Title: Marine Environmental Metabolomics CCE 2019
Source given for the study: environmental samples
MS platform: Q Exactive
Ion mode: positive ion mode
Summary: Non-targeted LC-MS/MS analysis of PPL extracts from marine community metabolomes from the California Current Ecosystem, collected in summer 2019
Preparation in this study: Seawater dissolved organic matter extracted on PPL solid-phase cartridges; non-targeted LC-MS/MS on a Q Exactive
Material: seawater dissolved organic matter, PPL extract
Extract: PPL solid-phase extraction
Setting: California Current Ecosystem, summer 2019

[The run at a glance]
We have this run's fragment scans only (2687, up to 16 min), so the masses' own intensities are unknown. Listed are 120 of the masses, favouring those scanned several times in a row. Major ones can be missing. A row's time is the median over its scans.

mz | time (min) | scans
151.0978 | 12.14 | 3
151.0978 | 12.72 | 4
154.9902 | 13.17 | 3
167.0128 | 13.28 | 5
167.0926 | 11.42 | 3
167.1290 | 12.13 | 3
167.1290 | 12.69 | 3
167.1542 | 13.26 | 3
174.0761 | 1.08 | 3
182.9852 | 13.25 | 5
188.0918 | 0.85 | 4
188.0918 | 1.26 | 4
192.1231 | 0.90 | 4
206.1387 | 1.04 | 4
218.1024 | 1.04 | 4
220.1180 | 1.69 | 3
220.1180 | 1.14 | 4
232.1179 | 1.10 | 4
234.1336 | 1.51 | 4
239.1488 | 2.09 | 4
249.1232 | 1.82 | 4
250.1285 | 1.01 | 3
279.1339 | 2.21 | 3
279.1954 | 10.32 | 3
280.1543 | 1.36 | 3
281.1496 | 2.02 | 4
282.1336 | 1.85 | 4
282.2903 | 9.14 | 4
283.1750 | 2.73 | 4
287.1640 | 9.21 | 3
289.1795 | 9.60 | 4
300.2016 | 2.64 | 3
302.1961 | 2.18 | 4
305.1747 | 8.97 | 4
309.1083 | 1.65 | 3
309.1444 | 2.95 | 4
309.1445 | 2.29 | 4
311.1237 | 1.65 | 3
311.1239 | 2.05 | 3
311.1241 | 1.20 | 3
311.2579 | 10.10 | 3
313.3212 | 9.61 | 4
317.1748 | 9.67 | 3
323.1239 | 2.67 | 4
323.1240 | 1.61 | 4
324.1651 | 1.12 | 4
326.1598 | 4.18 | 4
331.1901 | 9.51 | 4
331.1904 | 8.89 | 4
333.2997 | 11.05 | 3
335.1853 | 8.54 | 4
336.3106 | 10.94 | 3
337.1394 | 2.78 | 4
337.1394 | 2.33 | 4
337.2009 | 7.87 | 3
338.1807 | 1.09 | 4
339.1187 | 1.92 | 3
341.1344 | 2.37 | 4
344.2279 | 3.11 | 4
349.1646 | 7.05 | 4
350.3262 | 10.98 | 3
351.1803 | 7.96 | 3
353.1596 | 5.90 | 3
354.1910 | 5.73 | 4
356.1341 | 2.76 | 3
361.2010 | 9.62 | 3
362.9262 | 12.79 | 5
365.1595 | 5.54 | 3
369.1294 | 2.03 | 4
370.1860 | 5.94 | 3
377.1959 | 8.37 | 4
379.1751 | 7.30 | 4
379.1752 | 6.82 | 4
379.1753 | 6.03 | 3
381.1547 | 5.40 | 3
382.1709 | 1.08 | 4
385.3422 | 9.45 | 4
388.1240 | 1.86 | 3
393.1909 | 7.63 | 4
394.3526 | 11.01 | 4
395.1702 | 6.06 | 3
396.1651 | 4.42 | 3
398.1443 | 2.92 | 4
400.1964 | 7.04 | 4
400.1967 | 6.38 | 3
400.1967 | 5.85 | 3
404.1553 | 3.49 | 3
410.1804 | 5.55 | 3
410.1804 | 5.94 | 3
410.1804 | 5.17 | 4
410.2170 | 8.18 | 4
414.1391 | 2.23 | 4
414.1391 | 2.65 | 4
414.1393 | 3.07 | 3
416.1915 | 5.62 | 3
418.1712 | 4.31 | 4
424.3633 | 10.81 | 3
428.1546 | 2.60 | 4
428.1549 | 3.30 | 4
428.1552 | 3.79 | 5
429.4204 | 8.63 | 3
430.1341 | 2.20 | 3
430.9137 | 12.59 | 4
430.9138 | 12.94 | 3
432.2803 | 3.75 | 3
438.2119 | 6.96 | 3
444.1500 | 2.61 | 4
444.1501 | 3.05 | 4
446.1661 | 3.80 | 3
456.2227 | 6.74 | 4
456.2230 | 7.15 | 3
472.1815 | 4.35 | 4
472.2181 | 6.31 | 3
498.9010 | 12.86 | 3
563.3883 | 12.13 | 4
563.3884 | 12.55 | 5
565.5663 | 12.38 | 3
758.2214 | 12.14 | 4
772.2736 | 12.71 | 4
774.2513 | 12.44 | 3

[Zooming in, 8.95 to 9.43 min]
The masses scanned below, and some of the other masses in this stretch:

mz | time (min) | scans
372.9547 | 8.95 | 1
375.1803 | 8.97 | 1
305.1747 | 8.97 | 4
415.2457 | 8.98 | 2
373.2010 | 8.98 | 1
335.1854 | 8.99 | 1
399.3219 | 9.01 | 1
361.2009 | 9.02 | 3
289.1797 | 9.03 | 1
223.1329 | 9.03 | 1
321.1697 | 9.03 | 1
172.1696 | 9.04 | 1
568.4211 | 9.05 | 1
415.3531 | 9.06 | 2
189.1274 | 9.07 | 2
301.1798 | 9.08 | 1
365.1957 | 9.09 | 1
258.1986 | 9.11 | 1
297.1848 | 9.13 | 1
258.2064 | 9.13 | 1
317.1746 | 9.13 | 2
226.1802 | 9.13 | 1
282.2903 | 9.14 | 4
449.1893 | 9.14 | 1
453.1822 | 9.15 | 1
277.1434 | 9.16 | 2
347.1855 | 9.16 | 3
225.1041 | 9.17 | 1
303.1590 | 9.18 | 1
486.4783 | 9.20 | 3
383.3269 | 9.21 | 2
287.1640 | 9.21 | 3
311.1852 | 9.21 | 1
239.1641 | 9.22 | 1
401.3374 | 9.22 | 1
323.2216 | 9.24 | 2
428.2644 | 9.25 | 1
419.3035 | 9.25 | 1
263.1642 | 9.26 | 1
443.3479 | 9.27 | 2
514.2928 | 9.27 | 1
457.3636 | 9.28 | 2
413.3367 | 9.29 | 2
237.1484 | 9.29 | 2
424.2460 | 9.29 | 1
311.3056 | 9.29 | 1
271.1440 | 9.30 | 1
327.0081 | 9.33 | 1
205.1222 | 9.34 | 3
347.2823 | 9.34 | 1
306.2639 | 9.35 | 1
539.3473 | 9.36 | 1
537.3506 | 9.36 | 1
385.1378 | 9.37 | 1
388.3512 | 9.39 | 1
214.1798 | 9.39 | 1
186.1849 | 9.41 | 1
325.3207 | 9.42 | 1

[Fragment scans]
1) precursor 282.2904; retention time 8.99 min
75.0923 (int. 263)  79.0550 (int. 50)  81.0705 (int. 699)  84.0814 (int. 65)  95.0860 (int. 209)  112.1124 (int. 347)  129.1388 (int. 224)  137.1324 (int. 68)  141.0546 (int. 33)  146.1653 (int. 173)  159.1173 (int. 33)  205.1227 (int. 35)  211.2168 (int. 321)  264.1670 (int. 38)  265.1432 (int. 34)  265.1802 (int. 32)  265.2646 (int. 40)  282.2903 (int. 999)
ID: Likely formula C17H35N3 ([M+H]+, ion C17H36N3+).
Chance of each structure for C17H35N3 [M+H]+: CC(C)=CCCC(C)=CCNCCCNCCCCN (in silico) (8%) | CC(C)=CCCC(C)=CCNCCCCNCCCN (in silico) (6%) | not listed (86%)
Peaks: m/z 75.0923 C3H11N2+ | m/z 79.0550 C6H7+ | m/z 81.0705 C6H9+ | m/z 84.0814 C5H10N+ (C12H26N2 lost) | m/z 95.0860 C7H11+ (C10H25N3 lost) | m/z 112.1124 C7H14N+ (C10H22N2 lost) | m/z 129.1388 C7H17N2+ (C10H19N lost) | m/z 137.1324 C10H17+ (C7H19N3 lost) | m/z 146.1653 C7H20N3+ (C10H16 lost) | m/z 211.2168 C13H27N2+ (C4H9N lost) | m/z 265.2646 C17H33N2+ (NH3 lost) | m/z 282.2903 C17H36N3+ (precursor)

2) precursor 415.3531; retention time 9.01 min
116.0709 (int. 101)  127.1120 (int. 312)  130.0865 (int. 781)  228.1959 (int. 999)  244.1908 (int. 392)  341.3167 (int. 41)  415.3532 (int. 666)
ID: Tentative composition C23H47N2O4+.
Peaks: m/z 116.0709 C5H10NO2+ | m/z 127.1120 C8H15O+ | m/z 130.0865 C6H12NO2+ | m/z 228.1959 C13H26NO2+ (C10H21NO2 lost) | m/z 244.1908 C13H26NO3+ (C10H21NO lost) | m/z 341.3167 C20H41N2O2+ (C3H6O2 lost) | m/z 415.3532 C23H47N2O4+ (precursor)

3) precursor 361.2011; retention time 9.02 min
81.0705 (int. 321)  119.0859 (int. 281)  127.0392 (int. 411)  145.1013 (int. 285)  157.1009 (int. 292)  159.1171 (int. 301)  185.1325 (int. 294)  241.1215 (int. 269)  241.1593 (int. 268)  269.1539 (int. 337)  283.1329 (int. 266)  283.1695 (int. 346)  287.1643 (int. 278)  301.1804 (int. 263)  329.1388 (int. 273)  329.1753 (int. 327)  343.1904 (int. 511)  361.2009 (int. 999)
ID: Ion formula C21H29O5+; adduct and structure open.
Peaks: m/z 81.0705 C6H9+ | m/z 119.0859 C9H11+ | m/z 127.0392 C6H7O3+ | m/z 145.1013 C11H13+ | m/z 157.1009 C12H13+ | m/z 159.1171 C12H15+ | m/z 185.1325 C14H17+ (C7H12O5 lost) | m/z 241.1593 C17H21O+ (C4H8O4 lost) | m/z 269.1539 C18H21O2+ (C3H8O3 lost) | m/z 283.1329 C18H19O3+ | m/z 283.1695 C19H23O2+ (C2H6O3 lost) | m/z 287.1643 C18H23O3+ (C3H6O2 lost) | m/z 301.1804 C19H25O3+ (C2H4O2 lost) | m/z 329.1753 C20H25O4+ (CH4O lost) | m/z 343.1904 C21H27O4+ (H2O lost) | m/z 361.2009 C21H29O5+ (precursor)

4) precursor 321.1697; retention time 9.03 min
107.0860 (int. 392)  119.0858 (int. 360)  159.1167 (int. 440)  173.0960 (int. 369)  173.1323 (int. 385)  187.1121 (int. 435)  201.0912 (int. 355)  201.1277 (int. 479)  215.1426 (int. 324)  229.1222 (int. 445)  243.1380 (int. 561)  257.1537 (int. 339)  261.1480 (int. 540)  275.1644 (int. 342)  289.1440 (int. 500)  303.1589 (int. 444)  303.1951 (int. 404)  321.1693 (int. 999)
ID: Ion formula C18H25O5+; adduct and structure open.
Peaks: m/z 107.0860 C8H11+ | m/z 119.0858 C9H11+ | m/z 159.1167 C12H15+ (C6H10O5 lost) | m/z 173.0960 C12H13O+ (C6H12O4 lost) | m/z 173.1323 C13H17+ (C5H8O5 lost) | m/z 187.1121 C13H15O+ (C5H10O4 lost) | m/z 201.0912 C13H13O2+ (C5H12O3 lost) | m/z 201.1277 C14H17O+ (C4H8O4 lost) | m/z 229.1222 C15H17O2+ (C3H8O3 lost) | m/z 243.1380 C16H19O2+ (C2H6O3 lost) | m/z 257.1537 C17H21O2+ (CH2O2 + H2O lost) | m/z 275.1644 C17H23O3+ (CH2O2 lost) | m/z 289.1440 C17H21O4+ (CH4O lost) | m/z 321.1693 C18H25O5+ (precursor)

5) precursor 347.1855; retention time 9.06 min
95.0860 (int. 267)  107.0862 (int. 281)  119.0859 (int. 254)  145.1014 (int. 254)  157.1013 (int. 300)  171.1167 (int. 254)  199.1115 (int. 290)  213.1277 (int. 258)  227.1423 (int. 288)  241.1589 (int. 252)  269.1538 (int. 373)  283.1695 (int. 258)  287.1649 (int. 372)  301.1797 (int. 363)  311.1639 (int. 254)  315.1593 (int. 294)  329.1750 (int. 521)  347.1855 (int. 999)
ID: Ion formula C20H27O5+; adduct and structure open.
Peaks: m/z 95.0860 C7H11+ | m/z 107.0862 C8H11+ | m/z 119.0859 C9H11+ | m/z 145.1014 C11H13+ | m/z 157.1013 C12H13+ (C8H14O5 lost) | m/z 171.1167 C13H15+ (C7H12O5 lost) | m/z 199.1115 C14H15O+ (C6H12O4 lost) | m/z 213.1277 C15H17O+ (C5H10O4 lost) | m/z 241.1589 C17H21O+ (C3H6O4 lost) | m/z 269.1538 C18H21O2+ (C2H6O3 lost) | m/z 283.1695 C19H23O2+ (CH2O2 + H2O lost) | m/z 287.1649 C18H23O3+ (C2H4O2 lost) | m/z 315.1593 C19H23O4+ (CH4O lost) | m/z 329.1750 C20H25O4+ (H2O lost) | m/z 347.1855 C20H27O5+ (precursor)

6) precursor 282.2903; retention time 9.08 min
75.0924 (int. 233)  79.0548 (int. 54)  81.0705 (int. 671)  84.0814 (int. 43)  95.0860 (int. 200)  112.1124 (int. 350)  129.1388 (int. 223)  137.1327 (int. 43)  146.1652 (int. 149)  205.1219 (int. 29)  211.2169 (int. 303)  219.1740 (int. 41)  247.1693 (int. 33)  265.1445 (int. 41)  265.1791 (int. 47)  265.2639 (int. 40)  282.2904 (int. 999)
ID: Likely formula C17H35N3 ([M+H]+, ion C17H36N3+).
Chance of each structure for C17H35N3 [M+H]+: CC(C)=CCCC(C)=CCNCCCNCCCCN (in silico) (8%) | CC(C)=CCCC(C)=CCNCCCCNCCCN (in silico) (6%) | not listed (86%)
Peaks: m/z 75.0924 C3H11N2+ | m/z 79.0548 C6H7+ | m/z 81.0705 C6H9+ | m/z 84.0814 C5H10N+ (C12H26N2 lost) | m/z 95.0860 C7H11+ (C10H25N3 lost) | m/z 112.1124 C7H14N+ (C10H22N2 lost) | m/z 129.1388 C7H17N2+ (C10H19N lost) | m/z 137.1327 C10H17+ (C7H19N3 lost) | m/z 146.1652 C7H20N3+ (C10H16 lost) | m/z 211.2169 C13H27N2+ (C4H9N lost) | m/z 265.2639 C17H33N2+ (NH3 lost) | m/z 282.2904 C17H36N3+ (precursor)

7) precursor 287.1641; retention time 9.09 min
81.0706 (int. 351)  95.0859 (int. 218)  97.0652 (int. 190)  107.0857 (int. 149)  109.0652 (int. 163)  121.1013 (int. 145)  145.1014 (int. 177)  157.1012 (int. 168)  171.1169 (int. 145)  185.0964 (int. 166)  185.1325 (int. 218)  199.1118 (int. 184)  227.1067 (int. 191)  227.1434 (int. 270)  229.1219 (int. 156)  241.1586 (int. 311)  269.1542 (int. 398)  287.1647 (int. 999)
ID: Ion formula C18H23O3+; adduct and structure open.
Peaks: m/z 81.0706 C6H9+ | m/z 95.0859 C7H11+ (C11H12O3 lost) | m/z 97.0652 C6H9O+ (C12H14O2 lost) | m/z 107.0857 C8H11+ (C10H12O3 lost) | m/z 109.0652 C7H9O+ (C11H14O2 lost) | m/z 121.1013 C9H13+ (C9H10O3 lost) | m/z 145.1014 C11H13+ (C7H10O3 lost) | m/z 157.1012 C12H13+ (C6H10O3 lost) | m/z 171.1169 C13H15+ (C5H8O3 lost) | m/z 185.0964 C13H13O+ (C5H10O2 lost) | m/z 185.1325 C14H17+ (C4H6O3 lost) | m/z 199.1118 C14H15O+ (C4H8O2 lost) | m/z 227.1067 C15H15O2+ (C3H8O lost) | m/z 227.1434 C16H19O+ (C2H4O2 lost) | m/z 241.1586 C17H21O+ (CH2O2 lost) | m/z 269.1542 C18H21O2+ (H2O lost) | m/z 287.1647 C18H23O3+ (precursor)

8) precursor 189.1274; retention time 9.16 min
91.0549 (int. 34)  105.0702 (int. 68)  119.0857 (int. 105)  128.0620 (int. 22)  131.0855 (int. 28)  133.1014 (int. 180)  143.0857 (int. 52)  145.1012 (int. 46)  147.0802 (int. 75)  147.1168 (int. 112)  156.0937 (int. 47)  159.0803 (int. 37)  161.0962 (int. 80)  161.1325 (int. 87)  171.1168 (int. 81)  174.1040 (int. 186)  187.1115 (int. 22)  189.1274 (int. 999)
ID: Ion formula C13H17O+; adduct and structure open.
Peaks: m/z 91.0549 C7H7+ (C6H10O lost) | m/z 105.0702 C8H9+ (C5H8O lost) | m/z 119.0857 C9H11+ (C4H6O lost) | m/z 128.0620 C10H8+• | m/z 131.0855 C10H11+ (C3H6O lost) | m/z 133.1014 C10H13+ (C3H4O lost) | m/z 143.0857 C11H11+ (C2H6O lost) | m/z 145.1012 C11H13+ (C2H4O lost) | m/z 147.0802 C10H11O+ (C3H6 lost) | m/z 147.1168 C11H15+ (C2H2O lost) | m/z 156.0937 C12H12+• | m/z 159.0803 C11H11O+ (C2H6 lost) | m/z 161.0962 C11H13O+ (C2H4 lost) | m/z 161.1325 C12H17+ (CO lost) | m/z 171.1168 C13H15+ (H2O lost) | m/z 174.1040 C12H14O+• | m/z 189.1274 C13H17O+ (precursor)

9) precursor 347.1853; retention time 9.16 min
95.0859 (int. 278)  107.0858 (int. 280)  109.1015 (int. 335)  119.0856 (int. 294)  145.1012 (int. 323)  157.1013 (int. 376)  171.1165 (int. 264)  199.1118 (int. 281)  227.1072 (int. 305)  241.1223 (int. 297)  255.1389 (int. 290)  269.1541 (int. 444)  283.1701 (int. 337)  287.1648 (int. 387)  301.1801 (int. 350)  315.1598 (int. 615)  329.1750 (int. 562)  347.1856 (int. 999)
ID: Ion formula C20H27O5+; adduct and structure open.
Peaks: m/z 95.0859 C7H11+ | m/z 107.0858 C8H11+ | m/z 109.1015 C8H13+ | m/z 119.0856 C9H11+ | m/z 145.1012 C11H13+ | m/z 157.1013 C12H13+ (C8H14O5 lost) | m/z 171.1165 C13H15+ (C7H12O5 lost) | m/z 199.1118 C14H15O+ (C6H12O4 lost) | m/z 227.1072 C15H15O2+ (C5H12O3 lost) | m/z 241.1223 C16H17O2+ (C4H10O3 lost) | m/z 255.1389 C17H19O2+ (C3H8O3 lost) | m/z 269.1541 C18H21O2+ (C2H6O3 lost) | m/z 283.1701 C19H23O2+ (CH2O2 + H2O lost) | m/z 287.1648 C18H23O3+ (C2H4O2 lost) | m/z 301.1801 C19H25O3+ (CH2O2 lost) | m/z 315.1598 C19H23O4+ (CH4O lost) | m/z 329.1750 C20H25O4+ (H2O lost) | m/z 347.1856 C20H27O5+ (precursor)

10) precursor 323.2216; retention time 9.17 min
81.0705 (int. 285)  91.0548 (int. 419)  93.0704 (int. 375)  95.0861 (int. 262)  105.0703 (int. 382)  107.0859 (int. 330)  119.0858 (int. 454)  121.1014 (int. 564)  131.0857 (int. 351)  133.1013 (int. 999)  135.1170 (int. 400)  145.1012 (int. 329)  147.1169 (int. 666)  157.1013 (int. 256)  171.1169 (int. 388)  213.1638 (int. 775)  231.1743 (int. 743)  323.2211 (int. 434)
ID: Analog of Dihydrotestosterone (CC12CCC3C(CCC4CC(=O)CCC43C)C1CCC2O); mass difference +31.9898, +O2. (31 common, 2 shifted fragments) Formula C19H30O4, [M+H]+. The formula is firmer than the structure.
Peaks: m/z 81.0705 C6H9+ | m/z 91.0548 C7H7+ | m/z 93.0704 C7H9+ | m/z 95.0861 C7H11+ | m/z 105.0703 C8H9+ | m/z 107.0859 C8H11+ | m/z 119.0858 C9H11+ | m/z 121.1014 C9H13+ | m/z 131.0857 C10H11+ (C9H20O4 lost) | m/z 133.1013 C10H13+ (C9H18O4 lost) | m/z 135.1170 C10H15+ (C9H16O4 lost) | m/z 145.1012 C11H13+ (C8H18O4 lost) | m/z 147.1169 C11H15+ (C8H16O4 lost) | m/z 157.1013 C12H13+ | m/z 171.1169 C13H15+ | m/z 213.1638 C16H21+ | m/z 323.2211 C19H31O4+ (precursor)

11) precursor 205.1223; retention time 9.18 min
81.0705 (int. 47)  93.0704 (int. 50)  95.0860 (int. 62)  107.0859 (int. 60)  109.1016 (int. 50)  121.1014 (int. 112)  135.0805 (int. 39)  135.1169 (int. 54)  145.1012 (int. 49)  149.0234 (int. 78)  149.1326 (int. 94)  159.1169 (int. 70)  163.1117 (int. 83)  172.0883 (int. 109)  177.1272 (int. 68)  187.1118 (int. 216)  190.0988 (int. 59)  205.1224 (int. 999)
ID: Ion formula C13H17O2+; adduct and structure open.
Peaks: m/z 81.0705 C6H9+ (C7H8O2 lost) | m/z 93.0704 C7H9+ (C6H8O2 lost) | m/z 95.0860 C7H11+ (C6H6O2 lost) | m/z 107.0859 C8H11+ (C5H6O2 lost) | m/z 109.1016 C8H13+ (C5H4O2 lost) | m/z 121.1014 C9H13+ (C4H4O2 lost) | m/z 135.0805 C9H11O+ (C4H6O lost) | m/z 135.1169 C10H15+ (C3H2O2 lost) | m/z 145.1012 C11H13+ (C2H4O2 lost) | m/z 149.1326 C11H17+ (C2O2 lost) | m/z 159.1169 C12H15+ (CH2O2 lost) | m/z 163.1117 C11H15O+ (C2H2O lost) | m/z 172.0883 C12H12O+• | m/z 177.1272 C12H17O+ (CO lost) | m/z 187.1118 C13H15O+ (H2O lost) | m/z 190.0988 C12H14O2+• | m/z 205.1224 C13H17O2+ (precursor)

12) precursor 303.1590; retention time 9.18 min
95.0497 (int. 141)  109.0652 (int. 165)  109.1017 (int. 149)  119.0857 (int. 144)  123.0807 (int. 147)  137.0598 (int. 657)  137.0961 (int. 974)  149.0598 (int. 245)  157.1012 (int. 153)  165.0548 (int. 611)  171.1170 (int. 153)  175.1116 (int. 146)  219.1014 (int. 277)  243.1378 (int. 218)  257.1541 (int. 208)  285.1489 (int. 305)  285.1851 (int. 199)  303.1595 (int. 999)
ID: Ion formula C18H23O4+; adduct and structure open.
Peaks: m/z 95.0497 C6H7O+ | m/z 109.0652 C7H9O+ (C11H14O3 lost) | m/z 109.1017 C8H13+ (C10H10O4 lost) | m/z 119.0857 C9H11+ (C9H12O4 lost) | m/z 123.0807 C8H11O+ (C10H12O3 lost) | m/z 137.0598 C8H9O2+ (C10H14O2 lost) | m/z 137.0961 C9H13O+ (C9H10O3 lost) | m/z 149.0598 C9H9O2+ (C9H14O2 lost) | m/z 157.1012 C12H13+ (C6H10O4 lost) | m/z 165.0548 C9H9O3+ (C9H14O lost) | m/z 171.1170 C13H15+ (C5H8O4 lost) | m/z 175.1116 C12H15O+ (C6H8O3 lost) | m/z 219.1014 C13H15O3+ (C5H8O lost) | m/z 243.1378 C16H19O2+ (C2H4O2 lost) | m/z 257.1541 C17H21O2+ (CH2O2 lost) | m/z 285.1489 C18H21O3+ (H2O lost) | m/z 303.1595 C18H23O4+ (precursor)

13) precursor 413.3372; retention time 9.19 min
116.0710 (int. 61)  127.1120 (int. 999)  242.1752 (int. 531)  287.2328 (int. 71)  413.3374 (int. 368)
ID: Formula C23H44N2O4 ([M+H]+), rings plus double bonds: 3. No structure assigned.
Peaks: m/z 116.0710 C5H10NO2+ | m/z 127.1120 C8H15O+ | m/z 242.1752 C13H24NO3+ (C10H21NO lost) | m/z 413.3374 C23H45N2O4+ (precursor)

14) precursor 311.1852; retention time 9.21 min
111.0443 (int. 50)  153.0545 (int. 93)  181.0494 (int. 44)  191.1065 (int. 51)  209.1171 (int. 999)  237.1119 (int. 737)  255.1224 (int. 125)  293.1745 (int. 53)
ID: Likely formula C17H26O5 ([M+H]+, ion C17H27O5+).
Peaks: m/z 111.0443 C6H7O2+ | m/z 153.0545 C8H9O3+ (C9H18O2 lost) | m/z 181.0494 C9H9O4+ (C8H18O lost) | m/z 191.1065 C12H15O2+ (C5H12O3 lost) | m/z 209.1171 C12H17O3+ (C5H10O2 lost)

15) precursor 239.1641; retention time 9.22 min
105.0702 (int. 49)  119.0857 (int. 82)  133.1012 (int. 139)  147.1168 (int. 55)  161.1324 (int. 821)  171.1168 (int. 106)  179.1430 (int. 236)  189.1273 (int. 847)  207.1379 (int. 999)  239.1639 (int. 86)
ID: Likely formula C14H22O3 ([M+H]+, ion C14H23O3+).
Chance of each structure for C14H22O3 [M+H]+: COC(=O)C1CC2C(C)(C)CCCC2(C)C1=O (32%) | not listed (68%)
Peaks: m/z 105.0702 C8H9+ (C6H14O3 lost) | m/z 119.0857 C9H11+ (C5H12O3 lost) | m/z 133.1012 C10H13+ (C4H10O3 lost) | m/z 147.1168 C11H15+ (C3H8O3 lost) | m/z 161.1324 C12H17+ (C2H6O3 lost) | m/z 171.1168 C13H15+ | m/z 179.1430 C12H19O+ (C2H4O2 lost) | m/z 189.1273 C13H17O+ | m/z 207.1379 C13H19O2+ (CH4O lost) | m/z 239.1639 C14H23O3+ (precursor)

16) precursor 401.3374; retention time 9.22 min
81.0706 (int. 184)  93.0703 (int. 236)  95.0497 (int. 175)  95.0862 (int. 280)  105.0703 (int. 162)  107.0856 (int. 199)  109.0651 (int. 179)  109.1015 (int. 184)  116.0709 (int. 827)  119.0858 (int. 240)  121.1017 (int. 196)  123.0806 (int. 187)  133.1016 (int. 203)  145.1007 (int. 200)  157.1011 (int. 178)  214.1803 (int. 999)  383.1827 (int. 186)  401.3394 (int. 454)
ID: Tentative composition C22H45N2O4+. Another ion of the same compound would help confirm this.
Peaks: m/z 81.0706 C6H9+ | m/z 93.0703 C7H9+ | m/z 95.0497 C6H7O+ | m/z 95.0862 C7H11+ | m/z 105.0703 C8H9+ | m/z 107.0856 C8H11+ | m/z 109.0651 C7H9O+ | m/z 109.1015 C8H13+ | m/z 116.0709 C5H10NO2+ | m/z 119.0858 C9H11+ | m/z 121.1017 C9H13+ | m/z 123.0806 C8H11O+ | m/z 133.1016 C10H13+ | m/z 145.1007 C11H13+ | m/z 157.1011 C12H13+ | m/z 214.1803 C12H24NO2+ (C10H21NO2 lost) | m/z 401.3394 C22H45N2O4+ (precursor)

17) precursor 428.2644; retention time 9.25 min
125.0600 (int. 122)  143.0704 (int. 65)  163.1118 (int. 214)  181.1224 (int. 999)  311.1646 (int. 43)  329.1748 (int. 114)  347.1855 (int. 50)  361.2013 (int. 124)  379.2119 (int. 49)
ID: Likely formula C22H34O7 ([M+NH4]+, ion C22H38NO7+).
Peaks: m/z 125.0600 C7H9O2+ | m/z 143.0704 C7H11O3+ | m/z 163.1118 C11H15O+ | m/z 181.1224 C11H17O2+ | m/z 311.1646 C20H23O3+ | m/z 329.1748 C20H25O4+ | m/z 347.1855 C20H27O5+ | m/z 361.2013 C21H29O5+ | m/z 379.2119 C21H31O6+

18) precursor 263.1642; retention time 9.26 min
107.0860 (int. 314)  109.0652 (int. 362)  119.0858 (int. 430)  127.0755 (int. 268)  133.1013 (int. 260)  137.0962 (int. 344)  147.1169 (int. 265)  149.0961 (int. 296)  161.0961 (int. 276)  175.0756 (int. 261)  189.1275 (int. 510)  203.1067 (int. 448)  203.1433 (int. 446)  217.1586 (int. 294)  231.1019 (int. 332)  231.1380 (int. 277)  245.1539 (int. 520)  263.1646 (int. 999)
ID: Level 3: related to the [M+H-H2O]+ ion of Walleminone, C=C1CC(O)C(O)C(C)C(=O)CC2C1CC2(C)C, with +CO (+27.9949 Da). (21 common, 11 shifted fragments) That gives C16H23O3+. The scaffold is a hypothesis.
Peaks: m/z 107.0860 C8H11+ (C8H12O3 lost) | m/z 109.0652 C7H9O+ (C9H14O2 lost) | m/z 119.0858 C9H11+ (C7H12O3 lost) | m/z 127.0755 C7H11O2+ (C9H12O lost) | m/z 133.1013 C10H13+ (C6H10O3 lost) | m/z 137.0962 C9H13O+ (C7H10O2 lost) | m/z 147.1169 C11H15+ (C5H8O3 lost) | m/z 149.0961 C10H13O+ (C6H10O2 lost) | m/z 161.0961 C11H13O+ (C5H10O2 lost) | m/z 175.0756 C11H11O2+ (C5H12O lost) | m/z 189.1275 C13H17O+ (C3H6O2 lost) | m/z 203.1067 C13H15O2+ (C3H8O lost) | m/z 203.1433 C14H19O+ (C2H4O2 lost) | m/z 217.1586 C15H21O+ (CH2O2 lost) | m/z 245.1539 C16H21O2+ (H2O lost) | m/z 263.1646 C16H23O3+ (precursor)

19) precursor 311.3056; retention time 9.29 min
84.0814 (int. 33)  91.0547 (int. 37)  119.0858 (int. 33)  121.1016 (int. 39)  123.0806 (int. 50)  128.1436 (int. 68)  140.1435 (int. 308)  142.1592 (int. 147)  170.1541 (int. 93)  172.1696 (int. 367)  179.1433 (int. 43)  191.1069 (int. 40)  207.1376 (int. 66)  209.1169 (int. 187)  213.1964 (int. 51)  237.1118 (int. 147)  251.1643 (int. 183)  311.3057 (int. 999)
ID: Low-mass fragments fit 142.1592 C9H20N+, 140.1435 C9H18N+, 128.1436 C8H18N+, 91.0547 C7H7+, 84.0814 C5H10N+. Formula: undetermined. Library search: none.

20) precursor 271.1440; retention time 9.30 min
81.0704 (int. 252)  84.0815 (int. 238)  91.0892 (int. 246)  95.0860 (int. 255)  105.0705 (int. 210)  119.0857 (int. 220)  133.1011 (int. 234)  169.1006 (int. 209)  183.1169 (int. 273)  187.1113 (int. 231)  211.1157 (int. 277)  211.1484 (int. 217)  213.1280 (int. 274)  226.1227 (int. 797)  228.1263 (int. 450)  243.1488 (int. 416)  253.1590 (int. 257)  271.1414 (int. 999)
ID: Losses from the precursor: CO to 243.1488, CH3NO to 226.1227. Low-mass fragments fit 133.1011 C10H13+, 119.0857 C9H11+, 105.0705 C8H9+, 95.0860 C7H11+, 84.0815 C5H10N+, 81.0704 C6H9+. Possible markers: 84.0815 (lysine or pipecolate immonium). Formula: undetermined. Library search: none.

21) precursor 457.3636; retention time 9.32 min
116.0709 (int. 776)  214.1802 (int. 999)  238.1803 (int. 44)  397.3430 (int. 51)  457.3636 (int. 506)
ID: Likely formula C25H48N2O5 ([M+H]+, ion C25H49N2O5+).
Peaks: m/z 116.0709 C5H10NO2+ | m/z 214.1802 C12H24NO2+ | m/z 238.1803 C14H24NO2+ | m/z 397.3430 C23H45N2O3+ (C2H4O2 lost) | m/z 457.3636 C25H49N2O5+ (precursor)

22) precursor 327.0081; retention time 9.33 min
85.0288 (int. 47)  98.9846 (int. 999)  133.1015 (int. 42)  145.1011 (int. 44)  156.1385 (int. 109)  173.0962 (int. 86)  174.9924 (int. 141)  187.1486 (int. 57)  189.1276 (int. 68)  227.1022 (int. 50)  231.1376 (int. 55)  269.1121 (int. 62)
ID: Ion formula C9H19Cl3O4P+; adduct and structure open. This scan alone may not settle the call.

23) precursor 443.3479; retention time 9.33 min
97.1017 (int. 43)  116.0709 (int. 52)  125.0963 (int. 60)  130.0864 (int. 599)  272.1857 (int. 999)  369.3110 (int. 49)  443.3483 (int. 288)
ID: Tentative composition C24H47N2O5+.
Peaks: m/z 97.1017 C7H13+ | m/z 116.0709 C5H10NO2+ | m/z 125.0963 C8H13O+ | m/z 130.0864 C6H12NO2+ | m/z 272.1857 C14H26NO4+ (C10H21NO lost) | m/z 443.3483 C24H47N2O5+ (precursor)

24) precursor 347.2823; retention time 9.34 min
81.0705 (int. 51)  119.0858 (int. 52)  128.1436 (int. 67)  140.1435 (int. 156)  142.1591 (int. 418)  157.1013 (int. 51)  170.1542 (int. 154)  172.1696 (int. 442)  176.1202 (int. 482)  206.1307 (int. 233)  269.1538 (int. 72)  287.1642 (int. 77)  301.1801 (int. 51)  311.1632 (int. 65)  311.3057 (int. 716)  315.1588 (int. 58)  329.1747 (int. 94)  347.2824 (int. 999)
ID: Losses from the precursor: HCl to 311.3057. Low-mass fragments fit 170.1542 C10H20NO+, 142.1591 C9H20N+, 140.1435 C9H18N+, 128.1436 C8H18N+, 119.0858 C9H11+, 81.0705 C6H9+. Formula: undetermined. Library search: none.

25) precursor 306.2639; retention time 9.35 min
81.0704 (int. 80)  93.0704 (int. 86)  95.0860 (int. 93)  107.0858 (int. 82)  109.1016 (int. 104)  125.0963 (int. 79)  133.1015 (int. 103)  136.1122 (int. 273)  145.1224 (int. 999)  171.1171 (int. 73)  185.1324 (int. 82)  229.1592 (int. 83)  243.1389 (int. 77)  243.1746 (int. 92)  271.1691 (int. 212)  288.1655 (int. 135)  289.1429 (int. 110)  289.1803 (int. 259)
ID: Tentative composition C16H36NO4+.
Peaks: m/z 81.0704 C6H9+ | m/z 93.0704 C7H9+ | m/z 95.0860 C7H11+ | m/z 107.0858 C8H11+ | m/z 109.1016 C8H13+ | m/z 125.0963 C8H13O+ | m/z 133.1015 C10H13+ | m/z 145.1224 C8H17O2+ (C8H19NO2 lost)

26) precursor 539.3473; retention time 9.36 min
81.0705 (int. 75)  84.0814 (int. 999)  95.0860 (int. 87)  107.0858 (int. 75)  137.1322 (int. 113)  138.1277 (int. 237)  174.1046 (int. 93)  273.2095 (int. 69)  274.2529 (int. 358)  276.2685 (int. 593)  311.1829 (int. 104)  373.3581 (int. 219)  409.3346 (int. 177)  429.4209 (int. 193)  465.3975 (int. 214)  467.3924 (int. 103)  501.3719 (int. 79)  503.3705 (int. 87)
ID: Low-mass fragments fit 138.1277 C9H16N+, 107.0858 C8H11+, 95.0860 C7H11+, 84.0814 C5H10N+, 81.0705 C6H9+. Possible markers: 84.0814 (lysine or pipecolate immonium). Formula candidates: C32H47N2O5+, score 0.13. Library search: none.

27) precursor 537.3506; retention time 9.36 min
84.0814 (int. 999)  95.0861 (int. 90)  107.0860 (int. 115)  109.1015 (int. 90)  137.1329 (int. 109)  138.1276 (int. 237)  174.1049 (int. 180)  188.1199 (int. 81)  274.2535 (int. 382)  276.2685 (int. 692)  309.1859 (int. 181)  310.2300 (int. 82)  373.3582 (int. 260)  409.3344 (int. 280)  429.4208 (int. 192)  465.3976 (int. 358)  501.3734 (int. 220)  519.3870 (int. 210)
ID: Low-mass fragments fit 137.1329 C10H17+, 109.1015 C8H13+, 107.0860 C8H11+, 95.0861 C7H11+, 84.0814 C5H10N+. Possible markers: 84.0814 (lysine or pipecolate immonium). Formula: undetermined. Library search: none.

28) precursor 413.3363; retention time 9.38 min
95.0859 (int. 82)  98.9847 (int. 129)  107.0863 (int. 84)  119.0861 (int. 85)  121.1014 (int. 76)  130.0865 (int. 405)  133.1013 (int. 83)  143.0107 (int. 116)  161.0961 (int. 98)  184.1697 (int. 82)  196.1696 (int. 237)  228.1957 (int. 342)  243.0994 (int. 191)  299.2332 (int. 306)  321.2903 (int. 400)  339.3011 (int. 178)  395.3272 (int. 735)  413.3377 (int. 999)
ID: Losses from the precursor: H2O to 395.3272. Formula candidates: C23H45N2O4+, score 0.85. The first would be C23H44N2O4 as [M+H]+. If C23H45N2O4+: peaks explained: 395.3272 C23H43N2O3+, 339.3011 C20H39N2O2+, 321.2903 C20H37N2O+, 299.2332 C16H31N2O3+, 228.1957 C13H26NO2+, 196.1696 C12H22NO+, 184.1697 C11H22NO+, 161.0961 C11H13O+, 133.1013 C10H13+, 130.0865 C6H12NO2+, 121.1014 C9H13+, 119.0861 C9H11+, 107.0863 C8H11+, 95.0859 C7H11+. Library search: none.

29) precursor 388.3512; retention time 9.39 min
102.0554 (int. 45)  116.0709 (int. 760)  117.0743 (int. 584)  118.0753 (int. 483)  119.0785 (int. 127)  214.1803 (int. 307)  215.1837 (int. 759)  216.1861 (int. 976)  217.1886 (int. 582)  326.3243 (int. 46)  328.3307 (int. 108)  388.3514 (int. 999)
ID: Losses from the precursor: C2H4O2 to 328.3307. Low-mass fragments fit 116.0709 C5H10NO2+. Formula: undetermined. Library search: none.

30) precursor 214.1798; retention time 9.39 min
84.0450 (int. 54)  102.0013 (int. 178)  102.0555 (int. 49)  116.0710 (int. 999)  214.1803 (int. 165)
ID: Likely formula C12H23NO2 ([M+H]+, ion C12H24NO2+).
Peaks: m/z 84.0450 C4H6NO+ (C8H18O lost) | m/z 102.0555 C4H8NO2+ (C8H16 lost) | m/z 116.0710 C5H10NO2+ (C7H14 lost) | m/z 214.1803 C12H24NO2+ (precursor)

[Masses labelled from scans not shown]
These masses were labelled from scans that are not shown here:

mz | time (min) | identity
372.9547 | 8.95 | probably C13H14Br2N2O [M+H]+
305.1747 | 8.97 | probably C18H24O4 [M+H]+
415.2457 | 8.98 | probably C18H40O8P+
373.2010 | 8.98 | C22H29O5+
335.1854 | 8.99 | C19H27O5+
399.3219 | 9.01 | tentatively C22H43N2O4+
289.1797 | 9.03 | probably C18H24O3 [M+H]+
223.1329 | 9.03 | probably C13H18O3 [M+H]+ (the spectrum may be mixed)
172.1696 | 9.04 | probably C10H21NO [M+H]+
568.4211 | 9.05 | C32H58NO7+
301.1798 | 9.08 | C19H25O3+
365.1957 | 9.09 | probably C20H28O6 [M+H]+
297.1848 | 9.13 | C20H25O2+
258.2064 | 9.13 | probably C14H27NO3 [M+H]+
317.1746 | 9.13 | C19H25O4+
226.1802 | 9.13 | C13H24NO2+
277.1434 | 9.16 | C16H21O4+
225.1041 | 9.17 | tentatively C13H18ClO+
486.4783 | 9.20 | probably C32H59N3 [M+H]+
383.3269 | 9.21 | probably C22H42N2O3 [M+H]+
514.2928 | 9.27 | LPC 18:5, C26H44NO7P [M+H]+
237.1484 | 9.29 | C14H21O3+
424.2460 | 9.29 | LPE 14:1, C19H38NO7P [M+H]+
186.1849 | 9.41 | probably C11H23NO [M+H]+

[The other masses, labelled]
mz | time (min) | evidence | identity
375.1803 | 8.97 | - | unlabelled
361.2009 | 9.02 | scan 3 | C21H29O5+
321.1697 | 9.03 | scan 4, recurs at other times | C18H25O5+ (perhaps background, or a peak's tail)
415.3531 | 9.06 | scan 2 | tentatively C23H47N2O4+
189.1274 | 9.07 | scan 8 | C13H17O+
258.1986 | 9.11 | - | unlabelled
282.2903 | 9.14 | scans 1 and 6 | probably C17H35N3 [M+H]+
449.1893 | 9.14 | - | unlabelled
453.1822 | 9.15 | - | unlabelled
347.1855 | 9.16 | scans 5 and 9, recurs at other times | C20H27O5+ (perhaps background, or a peak's tail)
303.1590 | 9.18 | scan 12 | C18H23O4+
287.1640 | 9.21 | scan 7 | C18H23O3+
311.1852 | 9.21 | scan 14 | probably C17H26O5 [M+H]+
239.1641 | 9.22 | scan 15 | probably C14H22O3 [M+H]+
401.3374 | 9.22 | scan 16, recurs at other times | tentatively C22H45N2O4+ (perhaps background, or a peak's tail)
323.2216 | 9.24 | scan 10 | probably C19H30O4 [M+H]+
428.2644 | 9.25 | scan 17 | probably C22H34O7 [M+NH4]+
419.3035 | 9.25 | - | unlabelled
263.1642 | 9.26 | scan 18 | C16H23O3+
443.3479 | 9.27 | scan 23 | tentatively C24H47N2O5+
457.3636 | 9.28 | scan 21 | probably C25H48N2O5 [M+H]+
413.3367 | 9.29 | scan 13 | probably C23H44N2O4 [M+H]+
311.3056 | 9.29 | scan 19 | unlabelled
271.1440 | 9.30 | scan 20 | unlabelled
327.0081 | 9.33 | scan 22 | probably C9H19Cl3O4P+
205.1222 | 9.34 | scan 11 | C13H17O2+
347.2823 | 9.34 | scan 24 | unlabelled
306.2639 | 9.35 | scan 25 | tentatively C16H36NO4+
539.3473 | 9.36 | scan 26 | unlabelled
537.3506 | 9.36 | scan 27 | unlabelled
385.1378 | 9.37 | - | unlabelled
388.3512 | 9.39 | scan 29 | unlabelled
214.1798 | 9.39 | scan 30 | probably C12H23NO2 [M+H]+
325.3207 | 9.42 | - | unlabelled